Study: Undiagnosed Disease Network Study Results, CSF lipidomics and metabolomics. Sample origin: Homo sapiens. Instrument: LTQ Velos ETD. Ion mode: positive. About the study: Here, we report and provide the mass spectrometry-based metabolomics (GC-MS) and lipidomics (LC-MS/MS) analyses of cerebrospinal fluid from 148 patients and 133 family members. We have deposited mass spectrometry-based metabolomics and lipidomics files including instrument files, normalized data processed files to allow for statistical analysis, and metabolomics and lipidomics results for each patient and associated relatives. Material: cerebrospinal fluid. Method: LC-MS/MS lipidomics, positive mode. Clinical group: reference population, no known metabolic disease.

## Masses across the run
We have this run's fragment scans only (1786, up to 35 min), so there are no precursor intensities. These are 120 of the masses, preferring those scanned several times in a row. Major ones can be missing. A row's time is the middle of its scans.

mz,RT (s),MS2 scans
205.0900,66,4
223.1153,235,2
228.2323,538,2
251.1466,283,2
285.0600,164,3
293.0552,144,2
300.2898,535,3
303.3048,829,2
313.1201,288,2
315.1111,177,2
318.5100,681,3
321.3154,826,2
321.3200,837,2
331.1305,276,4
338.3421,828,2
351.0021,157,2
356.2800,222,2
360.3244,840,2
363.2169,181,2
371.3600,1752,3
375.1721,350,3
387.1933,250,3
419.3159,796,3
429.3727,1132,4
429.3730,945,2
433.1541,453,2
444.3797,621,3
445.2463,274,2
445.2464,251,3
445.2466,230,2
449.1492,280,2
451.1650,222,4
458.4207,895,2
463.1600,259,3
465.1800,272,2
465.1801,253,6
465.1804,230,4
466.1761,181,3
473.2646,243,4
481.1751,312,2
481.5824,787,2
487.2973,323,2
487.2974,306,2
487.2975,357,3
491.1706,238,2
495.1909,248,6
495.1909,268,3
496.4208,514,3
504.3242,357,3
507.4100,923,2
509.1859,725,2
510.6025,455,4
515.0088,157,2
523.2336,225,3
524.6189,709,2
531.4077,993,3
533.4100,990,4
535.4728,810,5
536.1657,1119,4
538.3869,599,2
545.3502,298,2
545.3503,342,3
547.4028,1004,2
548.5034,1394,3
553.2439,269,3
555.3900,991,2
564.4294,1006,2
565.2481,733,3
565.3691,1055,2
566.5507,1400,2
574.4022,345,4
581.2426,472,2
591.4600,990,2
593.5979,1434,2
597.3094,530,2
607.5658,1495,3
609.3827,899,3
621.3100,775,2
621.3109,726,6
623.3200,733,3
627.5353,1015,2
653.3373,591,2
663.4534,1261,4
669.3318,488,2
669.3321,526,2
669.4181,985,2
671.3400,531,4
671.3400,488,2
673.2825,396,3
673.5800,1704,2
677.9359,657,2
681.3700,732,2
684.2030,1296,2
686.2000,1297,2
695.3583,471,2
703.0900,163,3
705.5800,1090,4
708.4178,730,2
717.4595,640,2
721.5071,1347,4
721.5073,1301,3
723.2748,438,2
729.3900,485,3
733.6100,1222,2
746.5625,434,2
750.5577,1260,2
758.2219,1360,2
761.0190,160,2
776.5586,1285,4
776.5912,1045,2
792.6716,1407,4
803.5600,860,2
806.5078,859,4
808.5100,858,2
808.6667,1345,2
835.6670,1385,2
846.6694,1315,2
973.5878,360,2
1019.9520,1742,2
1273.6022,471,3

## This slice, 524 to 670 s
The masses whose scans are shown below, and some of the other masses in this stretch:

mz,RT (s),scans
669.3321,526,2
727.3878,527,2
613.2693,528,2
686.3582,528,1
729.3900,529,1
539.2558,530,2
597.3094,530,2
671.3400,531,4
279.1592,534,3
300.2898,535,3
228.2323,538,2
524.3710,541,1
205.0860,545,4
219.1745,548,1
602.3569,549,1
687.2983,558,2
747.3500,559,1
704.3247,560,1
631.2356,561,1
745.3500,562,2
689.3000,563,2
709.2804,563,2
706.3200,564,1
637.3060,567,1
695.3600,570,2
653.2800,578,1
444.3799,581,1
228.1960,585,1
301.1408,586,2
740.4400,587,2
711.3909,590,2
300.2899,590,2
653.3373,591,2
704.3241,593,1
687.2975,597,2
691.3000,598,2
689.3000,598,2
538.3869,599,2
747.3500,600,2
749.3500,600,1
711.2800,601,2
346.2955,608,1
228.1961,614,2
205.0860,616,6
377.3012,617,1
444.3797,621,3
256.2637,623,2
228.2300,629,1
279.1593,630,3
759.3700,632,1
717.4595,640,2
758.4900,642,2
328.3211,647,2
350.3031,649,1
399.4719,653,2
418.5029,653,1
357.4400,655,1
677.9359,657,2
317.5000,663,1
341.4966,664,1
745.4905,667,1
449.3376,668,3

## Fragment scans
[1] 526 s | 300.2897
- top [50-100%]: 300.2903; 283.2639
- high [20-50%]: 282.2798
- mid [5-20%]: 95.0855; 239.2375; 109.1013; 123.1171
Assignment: Likely Palmitoylethanolamide, CCCCCCCCCCCCCCCC(=O)NCCO or a close isomer (C18H37NO2, [M+H]+). (p = 0.75). Likely class: Organonitrogen compounds.
Peaks:
  95.0855 C7H11+
  109.1013 C8H13+
  123.1171 C9H15+
  239.2375 C16H31O+ (C2H7NO lost)
  282.2798 C18H36NO+ (H2O lost)
  283.2639 C18H35O2+ (NH3 lost)
  300.2903 C18H38NO2+ precursor

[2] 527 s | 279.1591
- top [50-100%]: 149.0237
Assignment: C16H23O4+; most likely C16H22O4 as [M+H]+. No structure assigned. (p = 0.79).
Peaks:
  149.0237 C8H5O3+ (C8H18O lost)
Structure candidates for C16H22O4 [M+H]+, most likely first:
  Dibutyl phthalate, CCCCOC(=O)c1ccccc1C(=O)OCCCC 30%
  Diisobutyl phthalate, CC(C)COC(=O)c1ccccc1C(=O)OCC(C)C 7%
  Octyl hydrogen phthalate, CCCCCCCCOC(=O)c1ccccc1C(=O)O 6%
  not listed 57%

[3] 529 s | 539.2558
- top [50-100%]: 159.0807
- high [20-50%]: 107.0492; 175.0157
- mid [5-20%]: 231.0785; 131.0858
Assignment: Ranked ion formulas (unconfirmed): C31H40O6P+, score 0.56. Top candidate: [M+H]+ of C31H39O6P. If C31H40O6P+: assigned product ions: 231.0785 C10H16O4P+, 175.0157 C6H8O4P+, 159.0807 C11H11O+, 131.0858 C10H11+, 107.0492 C7H7O+.

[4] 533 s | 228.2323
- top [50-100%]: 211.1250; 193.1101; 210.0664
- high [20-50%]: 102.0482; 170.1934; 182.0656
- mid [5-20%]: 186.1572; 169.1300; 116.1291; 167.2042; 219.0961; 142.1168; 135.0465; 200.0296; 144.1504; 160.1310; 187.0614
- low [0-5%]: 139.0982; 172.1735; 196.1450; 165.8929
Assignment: Ion formula probably C14H30NO+. A better scan would help confirm this.

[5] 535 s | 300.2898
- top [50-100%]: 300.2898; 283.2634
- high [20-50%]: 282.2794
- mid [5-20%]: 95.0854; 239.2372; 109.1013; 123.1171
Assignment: Likely Palmitoylethanolamide, CCCCCCCCCCCCCCCC(=O)NCCO or a close isomer (C18H37NO2, [M+H]+). (p = 0.75). Likely class: Organonitrogen compounds.
Peaks:
  95.0854 C7H11+
  109.1013 C8H13+
  123.1171 C9H15+
  239.2372 C16H31O+ (C2H7NO lost)
  282.2794 C18H36NO+ (H2O lost)
  283.2634 C18H35O2+ (NH3 lost)
  300.2898 C18H38NO2+ precursor

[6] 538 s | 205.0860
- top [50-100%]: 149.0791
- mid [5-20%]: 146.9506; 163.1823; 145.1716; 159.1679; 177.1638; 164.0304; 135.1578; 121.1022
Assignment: Ion formula probably C12H13O3+. A better scan would help confirm this. Much of the strong signal is not assigned to this ion.

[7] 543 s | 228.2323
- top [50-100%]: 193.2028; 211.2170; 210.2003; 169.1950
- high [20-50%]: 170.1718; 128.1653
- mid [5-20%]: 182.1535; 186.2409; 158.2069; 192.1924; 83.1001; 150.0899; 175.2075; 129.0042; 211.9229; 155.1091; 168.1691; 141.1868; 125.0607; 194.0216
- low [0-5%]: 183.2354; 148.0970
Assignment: The ion is C14H30NO+. A better scan would help confirm this.

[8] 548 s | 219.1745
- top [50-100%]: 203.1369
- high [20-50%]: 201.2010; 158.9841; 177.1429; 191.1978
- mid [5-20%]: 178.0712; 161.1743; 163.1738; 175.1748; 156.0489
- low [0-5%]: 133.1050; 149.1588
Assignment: Ion formula probably C15H23O+. A better scan would help confirm this. Much of the strong signal is not assigned to this ion.

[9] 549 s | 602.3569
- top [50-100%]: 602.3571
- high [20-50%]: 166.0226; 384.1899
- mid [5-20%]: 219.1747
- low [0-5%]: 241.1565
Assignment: [M+Na]+ of C34H49N3O5, probably Cn1c(=O)n(Cc2cc(C(C)(C)C)c(O)c(C(C)(C)C)c2)c(=O)n(Cc2cc(C(C)(C)C)c(O)c(C(C)(C)C)c2)c1=O. (p = 0.77). Likely class: Benzene and substituted derivatives.
Peaks:
  166.0226 C4H5N3NaO3+
  219.1747 C15H23O+ (piece *Cc1cc(C(C)(C)C)c(O)c(C(C)(C)C)c1)
  241.1565 C15H22NaO+
  384.1899 C19H27N3NaO4+
  602.3571 C34H49N3NaO5+ precursor
Structure candidates for C34H49N3O5 [M+Na]+, most likely first:
  Cn1c(=O)n(Cc2cc(C(C)(C)C)c(O)c(C(C)(C)C)c2)c(=O)n(Cc2cc(C(C)(C)C)c(O)c(C(C)(C)C)c2)c1=O 77%
  not listed 23%

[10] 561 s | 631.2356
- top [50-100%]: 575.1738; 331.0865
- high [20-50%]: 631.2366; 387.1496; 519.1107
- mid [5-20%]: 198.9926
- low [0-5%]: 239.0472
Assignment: Losses from the precursor: C4H8 to 575.1738. Ranked ion formulas (unconfirmed): C30H40NaO13+, score 0.55. Top candidate: [M+Na]+ of C30H40O13. If C30H40NaO13+: peaks explained: 575.1738 C26H32NaO13+, 519.1107 C22H24NaO13+, 387.1496 C14H27O12+, 331.0865 C10H19O12+.

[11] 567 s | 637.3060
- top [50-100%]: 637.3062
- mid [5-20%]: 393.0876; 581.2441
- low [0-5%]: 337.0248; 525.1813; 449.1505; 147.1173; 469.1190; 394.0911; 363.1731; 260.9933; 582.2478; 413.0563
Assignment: Losses from the precursor: C4H8 to 581.2441. Small ions: 147.1173 C11H15+.

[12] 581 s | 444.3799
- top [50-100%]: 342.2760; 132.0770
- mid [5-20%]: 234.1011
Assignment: Ion formula probably C24H50N3O4+. A better scan would help confirm this. (p = 0.69).
Peaks:
  132.0770 C4H10N3O2+
  342.2760 C18H36N3O3+ (C6H14O lost)

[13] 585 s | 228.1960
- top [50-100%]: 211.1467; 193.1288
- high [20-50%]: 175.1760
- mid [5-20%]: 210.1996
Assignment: Ion formula probably C13H26NO2+. A better scan would help confirm this. Much of the strong signal is not assigned to this ion.

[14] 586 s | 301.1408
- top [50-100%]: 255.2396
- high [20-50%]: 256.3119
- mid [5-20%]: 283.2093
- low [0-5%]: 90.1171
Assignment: The ion is C16H22NaO4+. Another ion of the same compound would help confirm this.

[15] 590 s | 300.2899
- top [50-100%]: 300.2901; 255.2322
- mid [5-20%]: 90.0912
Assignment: The ion is C18H38NO2+. (p = 1.00). Likely class: Fatty Acyls.
Peaks:
  90.0912 C4H12NO+
  255.2322 C16H31O2+ (C2H7N lost)
  300.2901 C18H38NO2+ precursor

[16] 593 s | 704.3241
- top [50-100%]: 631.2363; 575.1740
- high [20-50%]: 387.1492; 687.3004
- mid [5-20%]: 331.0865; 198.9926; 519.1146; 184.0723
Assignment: No annotation.

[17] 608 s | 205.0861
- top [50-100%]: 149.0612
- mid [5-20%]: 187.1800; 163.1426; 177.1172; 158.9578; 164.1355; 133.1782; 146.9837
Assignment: Ion formula probably C12H13O3+. A better scan would help confirm this. Much of the strong signal is not assigned to this ion.

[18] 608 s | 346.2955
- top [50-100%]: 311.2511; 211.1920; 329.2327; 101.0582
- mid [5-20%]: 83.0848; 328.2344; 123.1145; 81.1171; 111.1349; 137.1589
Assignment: Ion formula probably C19H40NO4+. A better scan would help confirm this. Much of the strong signal is not assigned to this ion.

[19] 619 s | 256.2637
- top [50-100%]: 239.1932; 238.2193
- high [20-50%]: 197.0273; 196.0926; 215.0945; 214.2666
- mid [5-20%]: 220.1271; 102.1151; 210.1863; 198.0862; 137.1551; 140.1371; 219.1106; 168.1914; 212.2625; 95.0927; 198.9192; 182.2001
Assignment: Ion formula probably C16H34NO+. A better scan would help confirm this.

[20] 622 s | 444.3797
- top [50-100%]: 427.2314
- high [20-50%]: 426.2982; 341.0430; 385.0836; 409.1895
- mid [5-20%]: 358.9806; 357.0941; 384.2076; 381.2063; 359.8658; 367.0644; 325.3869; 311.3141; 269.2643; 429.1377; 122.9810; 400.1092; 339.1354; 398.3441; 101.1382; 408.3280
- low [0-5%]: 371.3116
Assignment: Likely siloxane background ion. A better scan would help confirm this. (p = 0.93)

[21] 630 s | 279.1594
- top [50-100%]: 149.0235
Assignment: Tentatively Dibutyl phthalate, CCCCOC(=O)c1ccccc1C(=O)OCCCC or a related isomer (C16H22O4, [M+H]+). (p = 0.52). Likely class: Benzene and substituted derivatives.
Peaks:
  149.0235 C8H5O3+ (C8H18O lost)

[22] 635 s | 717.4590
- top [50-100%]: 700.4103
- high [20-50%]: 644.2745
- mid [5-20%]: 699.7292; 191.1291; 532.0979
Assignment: Ion formula probably C42H61N4O6+. A better scan would help confirm this. Much of the strong signal is not assigned to this ion.

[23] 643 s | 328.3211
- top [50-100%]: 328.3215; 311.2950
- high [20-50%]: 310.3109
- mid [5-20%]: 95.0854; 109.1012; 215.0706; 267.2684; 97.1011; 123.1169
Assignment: Likely NAE 18:0, CCCCCCCCCCCCCCCCCC(=O)NCCO or a close isomer (C20H41NO2, [M+H]+). (p = 0.70).
Peaks:
  95.0854 C7H11+
  97.1011 C7H13+
  109.1012 C8H13+
  123.1169 C9H15+
  267.2684 C18H35O+ (C2H7NO lost)
  310.3109 C20H40NO+ (H2O lost)
  311.2950 C20H39O2+ (NH3 lost)
  328.3215 C20H42NO2+ precursor

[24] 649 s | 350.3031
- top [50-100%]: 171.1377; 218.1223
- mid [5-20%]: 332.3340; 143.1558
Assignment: Elutes with scan 23, and together they fit one molecule, C20H41NO2, as [M+H]+ there and [M+Na]+ here. So this ion is probably C20H41NNaO2+.
Peaks:
  171.1377 C10H19O2+ (C10H22NNa lost)

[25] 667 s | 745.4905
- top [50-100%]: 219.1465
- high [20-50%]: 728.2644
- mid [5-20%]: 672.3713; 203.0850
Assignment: Ion formula probably C44H65N4O6+. Another ion of the same compound would help confirm this. (p = 0.65).
Peaks:
  203.0850 C16H11+

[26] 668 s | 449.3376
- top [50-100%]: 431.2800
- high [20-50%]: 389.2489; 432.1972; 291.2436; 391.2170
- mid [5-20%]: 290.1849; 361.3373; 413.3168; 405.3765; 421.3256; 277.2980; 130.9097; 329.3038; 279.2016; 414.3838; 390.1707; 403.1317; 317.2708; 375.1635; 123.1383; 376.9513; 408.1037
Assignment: Ion formula probably C26H45N2O4+. A better scan would help confirm this.

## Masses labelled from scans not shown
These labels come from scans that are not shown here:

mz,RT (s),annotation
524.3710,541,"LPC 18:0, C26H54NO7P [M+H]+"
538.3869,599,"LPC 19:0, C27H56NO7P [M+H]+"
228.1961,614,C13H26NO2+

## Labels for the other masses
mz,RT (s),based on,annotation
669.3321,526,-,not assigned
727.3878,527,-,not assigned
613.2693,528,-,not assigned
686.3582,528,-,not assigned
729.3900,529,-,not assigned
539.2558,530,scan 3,not assigned
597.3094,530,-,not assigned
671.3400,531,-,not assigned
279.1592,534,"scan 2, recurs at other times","probably C16H22O4 [M+H]+ (perhaps background, or a peak's tail)"
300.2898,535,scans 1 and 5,"likely Palmitoylethanolamide or an isomer, C18H37NO2 [M+H]+"
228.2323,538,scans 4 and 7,tentatively C14H30NO+
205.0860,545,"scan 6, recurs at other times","tentatively C12H13O3+ (the spectrum may be mixed) (perhaps background, or a peak's tail)"
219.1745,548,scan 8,tentatively C15H23O+ (the spectrum may be mixed)
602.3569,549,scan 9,"likely Cn1c(=O)n(Cc2cc(C(C)(C)C)c(O)c(C(C)(C)C)c2)c(=O)n(Cc2cc(C(C)(C)C)c(O)c(C(C)(C)C)c2)c1=O, C34H49N3O5 [M+Na]+, usually a lab contaminant"
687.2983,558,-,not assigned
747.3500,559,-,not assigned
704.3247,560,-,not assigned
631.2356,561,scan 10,not assigned
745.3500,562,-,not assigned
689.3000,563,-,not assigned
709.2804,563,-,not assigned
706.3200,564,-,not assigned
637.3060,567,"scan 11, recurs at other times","not assigned (perhaps background, or a peak's tail)"
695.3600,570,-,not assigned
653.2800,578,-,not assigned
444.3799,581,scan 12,tentatively C24H50N3O4+
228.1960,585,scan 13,tentatively C13H26NO2+ (the spectrum may be mixed)
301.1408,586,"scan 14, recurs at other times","probably C16H22NaO4+ (perhaps background, or a peak's tail)"
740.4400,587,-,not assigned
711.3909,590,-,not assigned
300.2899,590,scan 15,C18H38NO2+
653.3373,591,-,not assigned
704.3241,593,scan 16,not assigned
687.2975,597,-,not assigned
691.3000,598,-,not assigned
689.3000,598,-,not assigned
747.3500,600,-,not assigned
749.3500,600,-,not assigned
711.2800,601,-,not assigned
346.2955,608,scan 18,tentatively C19H40NO4+ (the spectrum may be mixed)
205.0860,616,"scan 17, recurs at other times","tentatively C12H13O3+ (the spectrum may be mixed) (perhaps background, or a peak's tail)"
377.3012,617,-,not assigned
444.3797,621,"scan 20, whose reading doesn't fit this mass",not assigned
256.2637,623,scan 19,tentatively C16H34NO+
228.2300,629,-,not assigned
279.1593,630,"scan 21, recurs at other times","tentatively Dibutyl phthalate or an isomer, C16H22O4 [M+H]+, usually a lab contaminant (perhaps background, or a peak's tail)"
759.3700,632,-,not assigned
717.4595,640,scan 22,tentatively C42H61N4O6+ (the spectrum may be mixed)
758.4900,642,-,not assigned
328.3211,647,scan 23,"likely NAE 18:0 or an isomer, C20H41NO2 [M+H]+"
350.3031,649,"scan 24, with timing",probably [M+Na]+ of the molecule that gives 328.3211 (likely NAE 18:0 or an isomer)
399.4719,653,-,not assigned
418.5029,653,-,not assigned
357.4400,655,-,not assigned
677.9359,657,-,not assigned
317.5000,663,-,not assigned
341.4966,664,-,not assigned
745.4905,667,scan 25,tentatively C44H65N4O6+
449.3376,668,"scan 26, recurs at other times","tentatively C26H45N2O4+ (perhaps background, or a peak's tail)"

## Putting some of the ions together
- At 647 s, 2 masses probably come from one molecule, likely NAE 18:0 or an isomer (C20H41NO2): 328.3211 [M+H]+ and 350.3031 [M+Na]+.